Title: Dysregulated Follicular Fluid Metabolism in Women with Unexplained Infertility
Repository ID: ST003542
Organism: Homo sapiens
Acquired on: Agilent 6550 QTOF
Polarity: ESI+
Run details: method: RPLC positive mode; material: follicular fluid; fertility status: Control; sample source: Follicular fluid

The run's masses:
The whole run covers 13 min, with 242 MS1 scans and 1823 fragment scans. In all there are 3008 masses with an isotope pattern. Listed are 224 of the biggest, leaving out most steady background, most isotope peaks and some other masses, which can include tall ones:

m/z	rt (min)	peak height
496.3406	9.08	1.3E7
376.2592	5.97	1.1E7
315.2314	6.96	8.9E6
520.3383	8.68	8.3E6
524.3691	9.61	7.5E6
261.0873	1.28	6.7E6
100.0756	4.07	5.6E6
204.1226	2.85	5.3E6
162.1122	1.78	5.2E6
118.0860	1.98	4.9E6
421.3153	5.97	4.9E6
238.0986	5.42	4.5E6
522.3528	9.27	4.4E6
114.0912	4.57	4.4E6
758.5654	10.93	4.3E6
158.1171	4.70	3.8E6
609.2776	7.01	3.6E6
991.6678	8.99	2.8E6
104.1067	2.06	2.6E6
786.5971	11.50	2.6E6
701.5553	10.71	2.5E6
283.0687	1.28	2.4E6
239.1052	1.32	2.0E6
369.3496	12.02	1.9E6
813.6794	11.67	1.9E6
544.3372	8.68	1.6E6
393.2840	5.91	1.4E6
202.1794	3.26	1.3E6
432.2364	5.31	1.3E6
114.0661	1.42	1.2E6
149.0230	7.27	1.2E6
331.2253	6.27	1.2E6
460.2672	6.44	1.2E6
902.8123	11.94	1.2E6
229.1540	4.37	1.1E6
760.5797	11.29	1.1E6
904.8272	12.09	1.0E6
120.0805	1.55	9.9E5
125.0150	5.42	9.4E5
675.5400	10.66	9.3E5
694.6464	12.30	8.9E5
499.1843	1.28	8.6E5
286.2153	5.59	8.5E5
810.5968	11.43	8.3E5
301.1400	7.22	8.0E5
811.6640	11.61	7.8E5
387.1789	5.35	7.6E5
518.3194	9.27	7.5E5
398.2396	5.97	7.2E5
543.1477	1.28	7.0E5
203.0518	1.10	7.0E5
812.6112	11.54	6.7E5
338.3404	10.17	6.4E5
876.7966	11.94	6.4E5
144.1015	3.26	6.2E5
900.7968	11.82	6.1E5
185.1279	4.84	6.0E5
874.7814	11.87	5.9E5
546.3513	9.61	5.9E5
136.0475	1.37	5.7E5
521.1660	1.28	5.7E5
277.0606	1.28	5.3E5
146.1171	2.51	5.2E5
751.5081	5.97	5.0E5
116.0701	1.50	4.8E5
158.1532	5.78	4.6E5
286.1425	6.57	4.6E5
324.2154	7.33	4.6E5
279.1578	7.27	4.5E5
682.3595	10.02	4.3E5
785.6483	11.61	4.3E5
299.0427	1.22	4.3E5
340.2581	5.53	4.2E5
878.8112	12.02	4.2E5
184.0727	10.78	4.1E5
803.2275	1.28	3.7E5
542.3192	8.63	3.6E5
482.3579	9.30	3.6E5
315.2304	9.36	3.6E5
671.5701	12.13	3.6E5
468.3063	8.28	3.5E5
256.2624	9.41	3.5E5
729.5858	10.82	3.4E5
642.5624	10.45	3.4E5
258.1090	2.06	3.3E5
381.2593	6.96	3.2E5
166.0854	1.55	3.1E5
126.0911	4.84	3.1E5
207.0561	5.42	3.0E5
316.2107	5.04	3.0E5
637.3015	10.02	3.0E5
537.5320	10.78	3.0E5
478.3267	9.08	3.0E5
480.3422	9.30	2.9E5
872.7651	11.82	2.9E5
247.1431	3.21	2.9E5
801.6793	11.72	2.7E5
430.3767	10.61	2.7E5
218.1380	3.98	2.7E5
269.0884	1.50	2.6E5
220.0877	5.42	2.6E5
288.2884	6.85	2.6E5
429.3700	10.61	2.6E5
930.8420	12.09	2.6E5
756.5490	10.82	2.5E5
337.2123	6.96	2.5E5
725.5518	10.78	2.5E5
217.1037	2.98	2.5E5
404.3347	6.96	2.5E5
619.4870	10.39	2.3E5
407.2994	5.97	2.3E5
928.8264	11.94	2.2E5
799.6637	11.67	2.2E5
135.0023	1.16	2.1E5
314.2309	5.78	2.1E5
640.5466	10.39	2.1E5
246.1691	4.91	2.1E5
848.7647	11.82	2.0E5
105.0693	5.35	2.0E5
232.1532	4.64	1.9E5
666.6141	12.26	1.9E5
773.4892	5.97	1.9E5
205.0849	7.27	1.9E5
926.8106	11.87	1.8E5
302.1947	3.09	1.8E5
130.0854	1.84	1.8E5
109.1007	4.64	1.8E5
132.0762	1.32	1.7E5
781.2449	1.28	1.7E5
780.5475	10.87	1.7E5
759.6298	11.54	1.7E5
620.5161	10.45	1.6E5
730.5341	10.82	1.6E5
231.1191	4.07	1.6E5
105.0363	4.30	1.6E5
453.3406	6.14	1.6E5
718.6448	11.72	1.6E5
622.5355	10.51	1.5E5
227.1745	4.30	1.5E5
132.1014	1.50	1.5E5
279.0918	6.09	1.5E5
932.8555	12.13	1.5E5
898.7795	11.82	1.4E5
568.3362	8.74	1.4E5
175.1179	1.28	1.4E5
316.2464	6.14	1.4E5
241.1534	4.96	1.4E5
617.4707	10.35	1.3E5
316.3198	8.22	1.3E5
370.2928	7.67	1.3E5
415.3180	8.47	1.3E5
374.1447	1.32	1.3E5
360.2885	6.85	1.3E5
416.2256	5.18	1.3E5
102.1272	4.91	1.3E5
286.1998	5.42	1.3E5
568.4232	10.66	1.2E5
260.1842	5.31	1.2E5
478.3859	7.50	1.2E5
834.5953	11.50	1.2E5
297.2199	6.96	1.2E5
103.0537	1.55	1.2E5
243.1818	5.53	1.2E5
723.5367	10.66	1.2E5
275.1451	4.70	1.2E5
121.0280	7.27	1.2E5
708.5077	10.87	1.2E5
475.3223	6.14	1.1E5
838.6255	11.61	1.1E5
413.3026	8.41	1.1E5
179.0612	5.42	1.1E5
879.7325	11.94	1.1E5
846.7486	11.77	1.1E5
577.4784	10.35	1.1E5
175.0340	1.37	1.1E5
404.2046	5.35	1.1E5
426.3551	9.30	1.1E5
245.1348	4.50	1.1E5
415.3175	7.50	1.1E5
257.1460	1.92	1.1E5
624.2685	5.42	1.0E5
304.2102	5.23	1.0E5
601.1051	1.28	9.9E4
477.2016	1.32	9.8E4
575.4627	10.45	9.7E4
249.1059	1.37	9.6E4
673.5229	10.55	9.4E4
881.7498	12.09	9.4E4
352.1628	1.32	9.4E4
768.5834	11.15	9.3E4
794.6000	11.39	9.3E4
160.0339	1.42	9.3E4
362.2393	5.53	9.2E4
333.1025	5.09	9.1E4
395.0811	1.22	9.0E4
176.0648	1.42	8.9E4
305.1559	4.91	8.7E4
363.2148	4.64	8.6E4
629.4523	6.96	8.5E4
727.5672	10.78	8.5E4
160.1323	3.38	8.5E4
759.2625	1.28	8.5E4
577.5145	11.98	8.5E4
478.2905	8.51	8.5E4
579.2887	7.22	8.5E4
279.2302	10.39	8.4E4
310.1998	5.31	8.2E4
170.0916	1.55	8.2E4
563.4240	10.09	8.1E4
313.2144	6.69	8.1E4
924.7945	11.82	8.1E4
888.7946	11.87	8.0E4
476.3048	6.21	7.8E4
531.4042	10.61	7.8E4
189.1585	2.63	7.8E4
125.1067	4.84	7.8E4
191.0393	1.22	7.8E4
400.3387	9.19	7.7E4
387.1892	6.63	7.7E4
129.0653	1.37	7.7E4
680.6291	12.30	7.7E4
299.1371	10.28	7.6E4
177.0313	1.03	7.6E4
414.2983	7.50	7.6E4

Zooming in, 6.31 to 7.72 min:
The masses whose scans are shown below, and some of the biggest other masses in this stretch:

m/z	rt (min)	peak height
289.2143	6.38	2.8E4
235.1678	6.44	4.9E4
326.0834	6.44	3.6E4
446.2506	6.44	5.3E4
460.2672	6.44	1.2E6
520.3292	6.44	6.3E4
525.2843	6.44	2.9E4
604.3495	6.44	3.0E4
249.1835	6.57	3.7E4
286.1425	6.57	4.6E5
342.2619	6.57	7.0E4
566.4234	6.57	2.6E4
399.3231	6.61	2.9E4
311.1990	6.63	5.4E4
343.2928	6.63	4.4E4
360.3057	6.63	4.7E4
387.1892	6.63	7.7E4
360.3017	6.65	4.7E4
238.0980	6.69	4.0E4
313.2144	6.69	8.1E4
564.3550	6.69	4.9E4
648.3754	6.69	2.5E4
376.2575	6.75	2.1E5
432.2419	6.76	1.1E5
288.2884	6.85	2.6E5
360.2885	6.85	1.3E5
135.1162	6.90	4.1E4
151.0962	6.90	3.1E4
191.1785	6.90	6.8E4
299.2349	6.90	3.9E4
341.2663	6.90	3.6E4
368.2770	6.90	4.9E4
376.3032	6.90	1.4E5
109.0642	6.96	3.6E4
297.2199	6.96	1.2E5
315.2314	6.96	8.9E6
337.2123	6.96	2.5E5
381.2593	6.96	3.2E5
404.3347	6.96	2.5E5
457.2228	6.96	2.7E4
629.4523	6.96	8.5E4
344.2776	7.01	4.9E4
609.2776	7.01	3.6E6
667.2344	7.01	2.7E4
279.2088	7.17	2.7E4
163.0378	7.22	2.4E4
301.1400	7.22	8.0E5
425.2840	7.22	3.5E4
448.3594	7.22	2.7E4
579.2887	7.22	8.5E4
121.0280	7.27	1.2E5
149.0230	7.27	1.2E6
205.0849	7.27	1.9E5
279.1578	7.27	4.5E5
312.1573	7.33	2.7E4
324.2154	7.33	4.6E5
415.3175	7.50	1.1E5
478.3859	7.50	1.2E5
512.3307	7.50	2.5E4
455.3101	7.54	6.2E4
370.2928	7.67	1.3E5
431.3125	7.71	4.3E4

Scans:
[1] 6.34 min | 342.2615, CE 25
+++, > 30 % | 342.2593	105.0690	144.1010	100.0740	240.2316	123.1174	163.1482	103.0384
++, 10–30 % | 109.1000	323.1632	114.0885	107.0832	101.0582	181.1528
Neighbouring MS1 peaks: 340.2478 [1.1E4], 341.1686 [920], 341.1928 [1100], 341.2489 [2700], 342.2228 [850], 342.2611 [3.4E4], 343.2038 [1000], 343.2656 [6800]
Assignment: By mass alone: 144.1010 C7H14NO2+, 109.1000 C8H13+, 105.0690 C8H9+, 103.0384 C4H7O3+.

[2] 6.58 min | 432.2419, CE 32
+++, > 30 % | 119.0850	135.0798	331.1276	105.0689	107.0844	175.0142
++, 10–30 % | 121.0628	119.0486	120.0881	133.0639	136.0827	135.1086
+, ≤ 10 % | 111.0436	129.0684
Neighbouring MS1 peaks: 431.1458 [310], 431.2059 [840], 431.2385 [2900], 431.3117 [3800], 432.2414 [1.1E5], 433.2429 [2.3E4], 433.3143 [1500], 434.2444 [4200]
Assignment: Ion formula probably C17H38NO11+. This spectrum alone may not be enough to confirm it. Estimated probability 0.81.
Peaks: 105.0689: C8H9+ | 107.0844: C8H11+ | 111.0436: C6H7O2+ | 119.0486: C8H7O+ | 119.0850: C9H11+ | 129.0684: C10H9+ | 133.0639: C9H9O+ | 135.0798: C9H11O+

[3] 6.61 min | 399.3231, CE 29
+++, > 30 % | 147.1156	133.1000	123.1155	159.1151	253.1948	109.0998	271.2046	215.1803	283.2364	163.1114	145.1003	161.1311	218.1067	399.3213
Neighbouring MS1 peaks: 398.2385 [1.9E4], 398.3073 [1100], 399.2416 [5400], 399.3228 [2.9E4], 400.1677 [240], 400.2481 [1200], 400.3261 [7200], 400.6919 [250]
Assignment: Ion formula probably C27H43O2+. This spectrum alone may not be enough to confirm it. Estimated probability 0.66.
Peaks: 109.0998: C8H13+ | 123.1155: C9H15+ | 133.1000: C10H13+ | 145.1003: C11H13+ | 147.1156: C11H15+ | 159.1151: C12H15+ | 161.1311: C12H17+ | 163.1114: C11H15O+ | 271.2046: C19H27O+ | 399.3213: C27H43O2+ precursor

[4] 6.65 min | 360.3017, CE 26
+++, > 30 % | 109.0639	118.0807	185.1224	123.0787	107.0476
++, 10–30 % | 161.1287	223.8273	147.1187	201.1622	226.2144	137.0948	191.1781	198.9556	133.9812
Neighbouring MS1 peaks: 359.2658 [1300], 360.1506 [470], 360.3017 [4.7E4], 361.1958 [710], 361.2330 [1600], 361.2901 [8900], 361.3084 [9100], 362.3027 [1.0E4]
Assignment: By mass alone: 137.0948 C9H13O+, 109.0639 C7H9O+. Ranked ion formulas (unconfirmed): C19H42N3OS+, score 0.40.

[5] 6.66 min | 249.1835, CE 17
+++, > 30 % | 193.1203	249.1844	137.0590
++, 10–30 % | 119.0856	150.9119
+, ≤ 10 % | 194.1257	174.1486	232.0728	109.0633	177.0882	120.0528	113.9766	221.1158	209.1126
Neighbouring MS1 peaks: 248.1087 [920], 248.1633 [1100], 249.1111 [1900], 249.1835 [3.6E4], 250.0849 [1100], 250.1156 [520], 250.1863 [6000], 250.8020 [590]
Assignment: Ion formula C16H25O2+; adduct and structure open. Estimated probability 0.96.
Peaks: 109.0633: C7H9O+ | 119.0856: C9H11+ | 137.0590: C8H9O2+ | 193.1203: C12H17O2+ (loss of C4H8) | 249.1844: C16H25O2+ precursor

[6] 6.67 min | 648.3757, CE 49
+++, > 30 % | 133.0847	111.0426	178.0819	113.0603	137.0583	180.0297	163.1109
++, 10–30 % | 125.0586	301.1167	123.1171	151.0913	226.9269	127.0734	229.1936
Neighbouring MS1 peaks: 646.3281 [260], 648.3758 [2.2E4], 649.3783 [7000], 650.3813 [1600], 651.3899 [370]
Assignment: By mass alone: 163.1109 C11H15O+, 133.0847 C6H13O3+, 125.0586 C7H9O2+. Possible markers: 133.0847 (polyethylene glycol unit).

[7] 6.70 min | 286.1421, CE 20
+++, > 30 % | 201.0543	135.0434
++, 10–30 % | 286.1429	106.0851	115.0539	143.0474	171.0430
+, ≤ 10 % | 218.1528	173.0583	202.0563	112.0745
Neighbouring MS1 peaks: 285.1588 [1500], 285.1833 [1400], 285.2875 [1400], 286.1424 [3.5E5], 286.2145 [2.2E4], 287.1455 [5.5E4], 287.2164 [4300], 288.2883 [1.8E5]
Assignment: Level 2: Piperine | C17H19NO3 | [M+H]+ | O=C(C=CC=Cc1ccc2c(c1)OCO2)N1CCCCC1 Isomers are not excluded. Compound class: Alkaloids and derivatives.
Peaks: 112.0745: C6H10NO+ (piece *C(=O)N1CCCCC1) | 115.0539: C9H7+ | 135.0434: C8H7O2+ | 143.0474: C10H7O+ | 171.0430: C11H7O2+ | 173.0583: C11H9O2+ (piece *C=CC=Cc1ccc2c(c1)OCO2) | 201.0543: C12H9O3+ (piece *C(=O)C=CC=Cc1ccc2c(c1)OCO2) | 286.1429: C17H20NO3+ precursor

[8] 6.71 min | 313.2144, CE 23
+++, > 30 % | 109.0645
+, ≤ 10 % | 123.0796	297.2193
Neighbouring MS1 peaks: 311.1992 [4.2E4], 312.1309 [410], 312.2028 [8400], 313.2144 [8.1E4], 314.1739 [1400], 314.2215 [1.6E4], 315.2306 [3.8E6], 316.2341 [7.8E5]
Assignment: Ion C21H29O2+, likely [M+H]+ of C21H28O2; structure open. Estimated probability 0.93. Likely class: Steroids and steroid derivatives.
Chance of each structure for C21H28O2 [M+H]+: 16-Dehydroprogesterone, CC(=O)C1=CCC2C3CCC4=CC(=O)CCC4(C)C3CCC12C: 0.22 | CC12CCC(=O)C=C1CCC1C2CCC2(C)C(=CC=O)CCC12: 0.12 | ethisterone, C#CC1(O)CCC2C3CCC4=CC(=O)CCC4(C)C3CCC21C: 0.07 | CC=C1C(=O)CC2C3CC=C4CC(=O)CCC4(C)C3CCC12C (in silico): 0.04 | none of these: 0.55
Peaks: 109.0645: C7H9O+ | 123.0796: C8H11O+

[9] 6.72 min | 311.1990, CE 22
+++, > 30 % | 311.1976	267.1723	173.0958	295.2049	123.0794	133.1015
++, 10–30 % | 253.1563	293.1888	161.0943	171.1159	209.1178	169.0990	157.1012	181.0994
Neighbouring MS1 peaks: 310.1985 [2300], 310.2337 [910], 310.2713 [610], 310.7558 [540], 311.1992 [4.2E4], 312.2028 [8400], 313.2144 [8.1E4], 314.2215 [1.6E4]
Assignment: Ion formula C21H27O2+; adduct and structure open. Estimated probability 0.99. Likely class: Steroids and steroid derivatives.
Chance of each structure: CC(=O)C1(O)CCC2C3=CC=C4CC(=O)CCC4(C)C3CCC21C as [M+H-H2O]+: 0.19 | Nomegestrol, CC(=O)C1(O)CCC2C3C=C(C)C4=CC(=O)CCC4C3CCC21C as [M+H-H2O]+: 0.15 | CC(=O)C1(O)CCC2C3CCC4=CC(=O)CC(O)C4(C)C3CCC21C as [M+H-2H2O]+: 0.08 | none of these: 0.58
Peaks: 123.0794: C8H11O+ | 161.0943: C11H13O+ | 171.1159: C13H15+ | 173.0958: C12H13O+ | 181.0994: C14H13+ | 253.1563: C18H21O+ (loss of C3H6O) | 267.1723: C19H23O+ (loss of C2H4O) | 293.1888: C21H25O+ (loss of H2O) | 311.1976: C21H27O2+ precursor

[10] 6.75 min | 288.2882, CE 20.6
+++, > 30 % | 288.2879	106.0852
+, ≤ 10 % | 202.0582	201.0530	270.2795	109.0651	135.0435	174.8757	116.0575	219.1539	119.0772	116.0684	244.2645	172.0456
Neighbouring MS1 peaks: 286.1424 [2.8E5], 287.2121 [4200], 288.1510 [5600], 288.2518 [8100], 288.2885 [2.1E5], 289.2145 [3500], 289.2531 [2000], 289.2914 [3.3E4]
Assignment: Ion formula C17H38NO2+; adduct and structure open. A better scan would help confirm this. Estimated probability 0.95.

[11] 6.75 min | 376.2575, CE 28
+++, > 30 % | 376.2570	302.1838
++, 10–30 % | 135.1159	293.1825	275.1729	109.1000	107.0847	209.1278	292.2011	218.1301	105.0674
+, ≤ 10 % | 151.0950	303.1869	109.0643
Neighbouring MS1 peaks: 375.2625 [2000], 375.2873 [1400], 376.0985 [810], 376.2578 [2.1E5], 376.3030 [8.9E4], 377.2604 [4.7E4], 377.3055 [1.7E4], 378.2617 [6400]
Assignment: Ion C21H34N3O3+, likely [M+H]+ of C21H33N3O3; structure open. Estimated probability 0.81.
Chance of each structure for C21H33N3O3 [M+H]+: CC(C)(C)C(=O)Nc1cc(NC(=O)C(C)(C)C)cc(NC(=O)C(C)(C)C)c1: 0.47 | N-[3,5-bis(2-methylbutanoylamino)phenyl]-2-methylbutanamide, CCC(C)C(=O)Nc1cc(NC(=O)C(C)CC)cc(NC(=O)C(C)CC)c1: 0.03 | CC(C)CC(=O)Nc1cc(NC(=O)C(C)(C)C)cc(NC(=O)C(C)(C)C)c1: 0.03 | none of these: 0.47
Peaks: 107.0847: C8H11+ | 109.0643: C7H9O+ | 109.1000: C8H13+ | 135.1159: C10H15+ | 209.1278: C11H17N2O2+ | 275.1729: C16H23N2O2+ | 292.2011: C18H28O3+• | 302.1838: C17H24N3O2+ (loss of C4H10O) | 376.2570: C21H34N3O3+ precursor

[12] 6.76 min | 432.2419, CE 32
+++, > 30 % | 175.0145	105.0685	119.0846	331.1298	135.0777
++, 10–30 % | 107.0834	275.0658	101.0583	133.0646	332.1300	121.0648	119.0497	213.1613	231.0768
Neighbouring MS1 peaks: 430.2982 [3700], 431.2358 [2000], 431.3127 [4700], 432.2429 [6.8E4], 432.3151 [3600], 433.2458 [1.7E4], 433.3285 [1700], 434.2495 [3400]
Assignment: By mass alone: 119.0846 C9H11+.

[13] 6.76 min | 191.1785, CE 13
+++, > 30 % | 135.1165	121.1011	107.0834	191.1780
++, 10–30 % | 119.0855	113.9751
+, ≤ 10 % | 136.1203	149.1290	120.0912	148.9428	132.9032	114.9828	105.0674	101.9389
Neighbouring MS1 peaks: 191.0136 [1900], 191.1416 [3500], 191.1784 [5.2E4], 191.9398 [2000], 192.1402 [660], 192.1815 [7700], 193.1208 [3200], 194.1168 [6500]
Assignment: Ion formula probably C14H23+. This spectrum alone may not be enough to confirm it. Estimated probability 0.84.
Peaks: 119.0855: C9H11+ (loss of C5H12) | 121.1011: C9H13+ (loss of C5H10) | 135.1165: C10H15+ (loss of C4H8) | 191.1780: C14H23+ precursor

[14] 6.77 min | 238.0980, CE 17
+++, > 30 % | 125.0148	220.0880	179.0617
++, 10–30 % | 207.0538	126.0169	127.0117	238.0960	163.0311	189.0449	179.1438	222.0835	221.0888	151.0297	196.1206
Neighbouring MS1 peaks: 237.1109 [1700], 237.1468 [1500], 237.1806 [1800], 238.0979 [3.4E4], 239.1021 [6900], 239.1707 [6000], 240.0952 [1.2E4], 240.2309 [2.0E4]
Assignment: Likely Ketamine, CNC1(c2ccccc2Cl)CCCCC1=O (C13H16ClNO, [M+H]+). Estimated probability 0.89. Likely class: Benzene and substituted derivatives. A better scan would help confirm this.
Chance of each structure for C13H16ClNO [M+H]+: Ketamine, CNC1(c2ccccc2Cl)CCCCC1=O: 0.89 | none of these: 0.11
Peaks: 125.0148: C7H6Cl+ chlorobenzyl | 151.0297: C9H8Cl+ (loss of C4H9NO) | 179.0617: C11H12Cl+ (loss of C2H5NO) | 189.0449: C12H10Cl+ | 220.0880: C13H15ClN+ (loss of H2O) | 238.0960: C13H17ClNO+ precursor

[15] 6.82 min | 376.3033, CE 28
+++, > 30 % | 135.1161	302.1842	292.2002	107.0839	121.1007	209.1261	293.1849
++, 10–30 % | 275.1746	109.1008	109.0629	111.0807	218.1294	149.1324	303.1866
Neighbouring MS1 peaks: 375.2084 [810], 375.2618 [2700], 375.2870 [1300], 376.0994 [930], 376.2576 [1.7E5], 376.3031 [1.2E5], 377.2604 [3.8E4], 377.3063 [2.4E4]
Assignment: Ion formula probably C20H42NO5+. This spectrum alone may not be enough to confirm it. The spectrum may be mixed.

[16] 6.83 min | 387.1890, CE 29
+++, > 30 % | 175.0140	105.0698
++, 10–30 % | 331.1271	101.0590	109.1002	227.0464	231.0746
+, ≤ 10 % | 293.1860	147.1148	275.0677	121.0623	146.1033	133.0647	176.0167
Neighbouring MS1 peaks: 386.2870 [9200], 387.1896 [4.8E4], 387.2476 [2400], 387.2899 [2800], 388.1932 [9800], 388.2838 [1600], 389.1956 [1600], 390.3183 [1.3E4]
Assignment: Precursor loses C4H8 to 331.1271. By mass alone: 109.1002 C8H13+, 101.0590 C5H9O2+.

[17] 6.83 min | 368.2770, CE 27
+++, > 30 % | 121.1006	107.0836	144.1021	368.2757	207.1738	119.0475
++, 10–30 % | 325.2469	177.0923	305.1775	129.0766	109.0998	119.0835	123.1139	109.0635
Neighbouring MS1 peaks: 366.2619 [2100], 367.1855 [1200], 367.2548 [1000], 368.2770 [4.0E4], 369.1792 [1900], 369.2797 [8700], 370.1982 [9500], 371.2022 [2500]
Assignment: By mass alone: 121.1006 C9H13+.

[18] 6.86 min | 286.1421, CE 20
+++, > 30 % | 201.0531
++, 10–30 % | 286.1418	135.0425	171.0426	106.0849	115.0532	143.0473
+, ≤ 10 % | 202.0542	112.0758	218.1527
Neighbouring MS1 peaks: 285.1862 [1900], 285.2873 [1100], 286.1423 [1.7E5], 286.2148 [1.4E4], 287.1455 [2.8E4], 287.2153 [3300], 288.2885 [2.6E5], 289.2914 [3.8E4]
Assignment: [M+H]+ of C17H19NO3: Piperine, O=C(C=CC=Cc1ccc2c(c1)OCO2)N1CCCCC1. Estimated probability 0.92. Likely class: Benzodioxoles.
Chance of each structure for C17H19NO3 [M+H]+: Piperine, O=C(C=CC=Cc1ccc2c(c1)OCO2)N1CCCCC1: 0.92 | none of these: 0.08
Peaks: 106.0849: C4H12NO2+ | 112.0758: C6H10NO+ (piece *C(=O)N1CCCCC1) | 115.0532: C9H7+ | 135.0425: C8H7O2+ | 143.0473: C10H7O+ | 171.0426: C11H7O2+ | 201.0531: C12H9O3+ (piece *C(=O)C=CC=Cc1ccc2c(c1)OCO2) | 286.1418: C17H20NO3+ precursor

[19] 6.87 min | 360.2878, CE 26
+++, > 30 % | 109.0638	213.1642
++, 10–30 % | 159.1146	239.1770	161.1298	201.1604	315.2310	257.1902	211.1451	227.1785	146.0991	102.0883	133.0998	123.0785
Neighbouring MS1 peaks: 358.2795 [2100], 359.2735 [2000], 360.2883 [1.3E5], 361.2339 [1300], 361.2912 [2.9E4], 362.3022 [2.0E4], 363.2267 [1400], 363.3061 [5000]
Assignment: Ion formula probably C23H38NO2+. A better scan would help confirm this.

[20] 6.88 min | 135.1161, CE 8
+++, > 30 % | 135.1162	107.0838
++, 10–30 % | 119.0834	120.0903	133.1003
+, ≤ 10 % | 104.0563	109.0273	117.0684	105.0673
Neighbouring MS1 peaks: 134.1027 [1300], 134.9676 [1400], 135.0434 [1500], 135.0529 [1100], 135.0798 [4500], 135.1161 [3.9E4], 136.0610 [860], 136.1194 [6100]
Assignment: Appears at about the same time as scan 13, which has this ion among its fragments, so it may be a piece broken off in the ion source. Going by this scan only: Ion formula C10H15+; adduct and structure open. Possibly formed in the source.

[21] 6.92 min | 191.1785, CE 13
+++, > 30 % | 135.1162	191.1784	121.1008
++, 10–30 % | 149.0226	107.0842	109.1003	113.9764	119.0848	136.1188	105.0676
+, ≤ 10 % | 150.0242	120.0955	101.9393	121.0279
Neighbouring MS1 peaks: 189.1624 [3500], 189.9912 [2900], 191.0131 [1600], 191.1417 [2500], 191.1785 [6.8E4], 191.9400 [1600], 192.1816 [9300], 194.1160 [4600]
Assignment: Ion formula probably C14H23+. This spectrum alone may not be enough to confirm it. Estimated probability 0.84.
Peaks: 107.0842: C8H11+ (loss of C6H12) | 109.1003: C8H13+ (loss of C6H10) | 119.0848: C9H11+ (loss of C5H12) | 121.1008: C9H13+ (loss of C5H10) | 135.1162: C10H15+ (loss of C4H8) | 191.1784: C14H23+ precursor

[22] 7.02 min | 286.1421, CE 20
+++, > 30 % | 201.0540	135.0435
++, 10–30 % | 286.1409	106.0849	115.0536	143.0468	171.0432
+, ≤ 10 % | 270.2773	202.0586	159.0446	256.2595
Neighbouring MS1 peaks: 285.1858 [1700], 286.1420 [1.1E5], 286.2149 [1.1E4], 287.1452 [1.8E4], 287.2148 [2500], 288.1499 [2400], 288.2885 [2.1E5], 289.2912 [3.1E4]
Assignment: [M+H]+ of C17H19NO3: Piperine, O=C(C=CC=Cc1ccc2c(c1)OCO2)N1CCCCC1. Estimated probability 0.91. Likely class: Benzodioxoles.
Chance of each structure for C17H19NO3 [M+H]+: Piperine, O=C(C=CC=Cc1ccc2c(c1)OCO2)N1CCCCC1: 0.91 | none of these: 0.09
Peaks: 106.0849: C4H12NO2+ | 115.0536: C9H7+ | 135.0435: C8H7O2+ | 171.0432: C11H7O2+ | 201.0540: C12H9O3+ (piece *C(=O)C=CC=Cc1ccc2c(c1)OCO2) | 286.1409: C17H20NO3+ precursor

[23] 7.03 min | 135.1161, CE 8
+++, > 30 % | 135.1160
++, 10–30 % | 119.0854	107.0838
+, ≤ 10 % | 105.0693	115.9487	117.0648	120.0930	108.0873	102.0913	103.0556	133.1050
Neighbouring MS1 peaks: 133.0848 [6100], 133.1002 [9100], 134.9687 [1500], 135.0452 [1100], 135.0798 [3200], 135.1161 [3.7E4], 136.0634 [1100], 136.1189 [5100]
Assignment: This mass peaks at the same time as that of scan 13, whose fragments include this mass, so it may be a piece broken off in the ion source. From this scan alone: Ion formula C10H15+; adduct and structure open. Possibly formed in the source. Estimated probability 0.98.
Peaks: 105.0693: C8H9+ (loss of C2H6) | 119.0854: C9H11+ (loss of CH4) | 120.0930: C9H12+• | 135.1160: C10H15+ precursor

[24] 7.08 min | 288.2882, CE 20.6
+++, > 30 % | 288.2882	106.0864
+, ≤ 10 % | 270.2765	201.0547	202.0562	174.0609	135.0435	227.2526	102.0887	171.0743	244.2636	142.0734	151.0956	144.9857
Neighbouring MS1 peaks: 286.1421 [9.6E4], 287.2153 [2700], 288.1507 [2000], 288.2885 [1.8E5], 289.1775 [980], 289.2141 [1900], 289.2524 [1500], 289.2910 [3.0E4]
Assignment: Ion formula C17H38NO2+; adduct and structure open. Estimated probability 0.97.
Chance of each structure for C17H34O2 [M+NH4]+: Methyl hexadecanoate, CCCCCCCCCCCCCCCC(=O)OC: 0.26 | FA 17:0, CCCCCCCCCCCCCCCCC(=O)O: 0.17 | none of these: 0.57
Peaks: 106.0864: C4H12NO2+ | 270.2765: C17H36NO+ (loss of H2O) | 288.2882: C17H38NO2+ precursor

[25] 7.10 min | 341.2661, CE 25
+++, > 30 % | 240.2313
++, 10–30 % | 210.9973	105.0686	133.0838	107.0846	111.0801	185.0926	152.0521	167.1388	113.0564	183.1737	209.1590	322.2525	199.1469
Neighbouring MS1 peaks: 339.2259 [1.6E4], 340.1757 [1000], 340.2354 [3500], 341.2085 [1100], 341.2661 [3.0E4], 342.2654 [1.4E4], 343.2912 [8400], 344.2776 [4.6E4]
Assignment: By mass alone: 111.0801 C7H11O+, 107.0846 C8H11+.

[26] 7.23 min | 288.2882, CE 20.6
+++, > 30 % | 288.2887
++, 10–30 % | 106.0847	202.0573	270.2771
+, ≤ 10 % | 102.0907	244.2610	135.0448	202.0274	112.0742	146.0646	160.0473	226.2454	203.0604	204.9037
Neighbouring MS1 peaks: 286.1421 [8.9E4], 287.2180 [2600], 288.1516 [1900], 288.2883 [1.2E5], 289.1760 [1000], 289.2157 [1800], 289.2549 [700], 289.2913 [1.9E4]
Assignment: Ion formula C17H38NO2+; adduct and structure open. Estimated probability 0.99.
Peaks: 102.0907: C5H12NO+ | 106.0847: C4H12NO2+ | 244.2610: C15H34NO+ (loss of C2H4O) | 270.2771: C17H36NO+ (loss of H2O) | 288.2887: C17H38NO2+ precursor

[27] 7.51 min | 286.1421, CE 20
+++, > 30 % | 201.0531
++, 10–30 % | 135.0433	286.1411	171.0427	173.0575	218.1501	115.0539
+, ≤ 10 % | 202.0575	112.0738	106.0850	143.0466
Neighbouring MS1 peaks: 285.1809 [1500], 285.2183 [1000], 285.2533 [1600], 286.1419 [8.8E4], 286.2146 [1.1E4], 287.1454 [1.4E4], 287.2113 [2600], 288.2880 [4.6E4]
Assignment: Ion formula C17H20NO3+; adduct and structure open. Estimated probability 1.00. Likely class: Benzodioxoles.
Peaks: 106.0850: C4H12NO2+ | 115.0539: C9H7+ | 135.0433: C8H7O2+ | 171.0427: C11H7O2+ | 201.0531: C12H9O3+ (loss of C5H11N) | 286.1411: C17H20NO3+ precursor

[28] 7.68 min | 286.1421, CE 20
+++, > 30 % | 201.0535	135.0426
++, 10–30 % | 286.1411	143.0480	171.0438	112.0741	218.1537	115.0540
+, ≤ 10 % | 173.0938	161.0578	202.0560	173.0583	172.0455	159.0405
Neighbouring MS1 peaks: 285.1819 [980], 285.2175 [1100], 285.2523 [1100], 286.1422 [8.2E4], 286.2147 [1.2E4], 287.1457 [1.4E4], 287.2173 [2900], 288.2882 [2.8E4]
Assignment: [M+H]+ of C17H19NO3: Piperine, O=C(C=CC=Cc1ccc2c(c1)OCO2)N1CCCCC1. Estimated probability 0.90. Likely class: Benzodioxoles.
Chance of each structure for C17H19NO3 [M+H]+: Piperine, O=C(C=CC=Cc1ccc2c(c1)OCO2)N1CCCCC1: 0.90 | none of these: 0.10
Peaks: 112.0741: C6H10NO+ (piece *C(=O)N1CCCCC1) | 115.0540: C9H7+ | 135.0426: C8H7O2+ | 143.0480: C10H7O+ | 161.0578: C10H9O2+ | 171.0438: C11H7O2+ | 173.0583: C11H9O2+ (piece *C=CC=Cc1ccc2c(c1)OCO2) | 201.0535: C12H9O3+ (piece *C(=O)C=CC=Cc1ccc2c(c1)OCO2) | 286.1411: C17H20NO3+ precursor

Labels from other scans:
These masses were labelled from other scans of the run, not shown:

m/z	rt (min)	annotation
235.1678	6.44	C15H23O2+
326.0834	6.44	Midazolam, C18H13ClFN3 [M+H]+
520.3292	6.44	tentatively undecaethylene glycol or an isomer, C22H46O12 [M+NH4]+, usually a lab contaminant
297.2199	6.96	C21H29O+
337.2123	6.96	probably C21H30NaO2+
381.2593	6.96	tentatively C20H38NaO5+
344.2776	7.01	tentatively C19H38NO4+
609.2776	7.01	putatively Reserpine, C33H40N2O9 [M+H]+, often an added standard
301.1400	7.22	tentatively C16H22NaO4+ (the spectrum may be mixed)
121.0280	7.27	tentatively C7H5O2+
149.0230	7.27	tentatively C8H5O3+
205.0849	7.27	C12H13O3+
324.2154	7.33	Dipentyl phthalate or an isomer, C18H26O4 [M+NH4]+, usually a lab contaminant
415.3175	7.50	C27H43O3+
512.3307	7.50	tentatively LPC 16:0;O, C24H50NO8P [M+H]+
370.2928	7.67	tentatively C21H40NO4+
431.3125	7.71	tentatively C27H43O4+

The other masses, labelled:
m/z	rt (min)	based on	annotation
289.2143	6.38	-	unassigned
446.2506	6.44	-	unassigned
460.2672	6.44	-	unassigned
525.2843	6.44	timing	probably [M+Na]+ of the molecule that gives 520.3292 (tentatively undecaethylene glycol or an isomer), usually a lab contaminant
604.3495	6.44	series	likely an ethoxylated polymer, one of a series with steps of C2H4O
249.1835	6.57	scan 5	C16H25O2+
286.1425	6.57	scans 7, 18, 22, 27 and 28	putatively Piperine, C17H19NO3 [M+H]+
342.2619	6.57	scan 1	unassigned
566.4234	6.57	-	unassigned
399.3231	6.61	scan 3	tentatively C27H43O2+
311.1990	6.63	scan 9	C21H27O2+
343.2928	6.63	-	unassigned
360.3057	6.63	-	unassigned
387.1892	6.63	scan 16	unassigned
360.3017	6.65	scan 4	unassigned
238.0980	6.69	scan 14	likely Ketamine, C13H16ClNO [M+H]+
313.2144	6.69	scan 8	probably C21H28O2 [M+H]+
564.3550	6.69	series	likely an ethoxylated polymer, one of a series with steps of C2H4O
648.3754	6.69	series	likely an ethoxylated polymer, one of a series with steps of C2H4O
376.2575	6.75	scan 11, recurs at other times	probably C21H33N3O3 [M+H]+ (perhaps background, or a peak's tail)
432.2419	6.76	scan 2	tentatively C17H38NO11+
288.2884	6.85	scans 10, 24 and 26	probably C17H38NO2+
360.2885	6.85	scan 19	tentatively C23H38NO2+
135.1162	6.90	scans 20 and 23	probably C10H15+
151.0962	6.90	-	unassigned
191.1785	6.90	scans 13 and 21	tentatively C14H23+
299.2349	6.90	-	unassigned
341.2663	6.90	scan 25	unassigned
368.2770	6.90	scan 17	unassigned
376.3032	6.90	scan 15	tentatively C20H42NO5+ (the spectrum may be mixed)
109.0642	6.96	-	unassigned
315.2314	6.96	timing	probably [M+H]+ of the molecule that gives 337.2123 (C21H30O2)
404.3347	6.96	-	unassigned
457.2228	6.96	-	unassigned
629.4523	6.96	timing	probably [2M+H]+ of the molecule that gives 337.2123 (C21H30O2)
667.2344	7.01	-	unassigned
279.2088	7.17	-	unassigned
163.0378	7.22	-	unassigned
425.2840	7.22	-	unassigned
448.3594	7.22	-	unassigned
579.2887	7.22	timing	probably [2M+Na]+ of the molecule that gives 301.1400 (tentatively C16H22O4)
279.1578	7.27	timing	probably [M+H]+ of the molecule that gives 301.1400 (tentatively C16H22O4)
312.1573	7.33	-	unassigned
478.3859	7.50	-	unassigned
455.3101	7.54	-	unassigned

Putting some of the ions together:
- At 6.44 min, 2 masses probably come from one molecule, tentatively undecaethylene glycol or an isomer (C22H46O12), usually a lab contaminant: 520.3292 [M+NH4]+ and 525.2843 [M+Na]+.
- At 6.96 min, 3 masses probably come from one molecule, C21H30O2: 337.2123 [M+Na]+, 315.2314 [M+H]+ and 629.4523 [2M+H]+.
- At 7.22 min, 3 masses probably come from one molecule, C16H22O4: 301.1400 [M+Na]+, 279.1578 [M+H]+ and 579.2887 [2M+Na]+.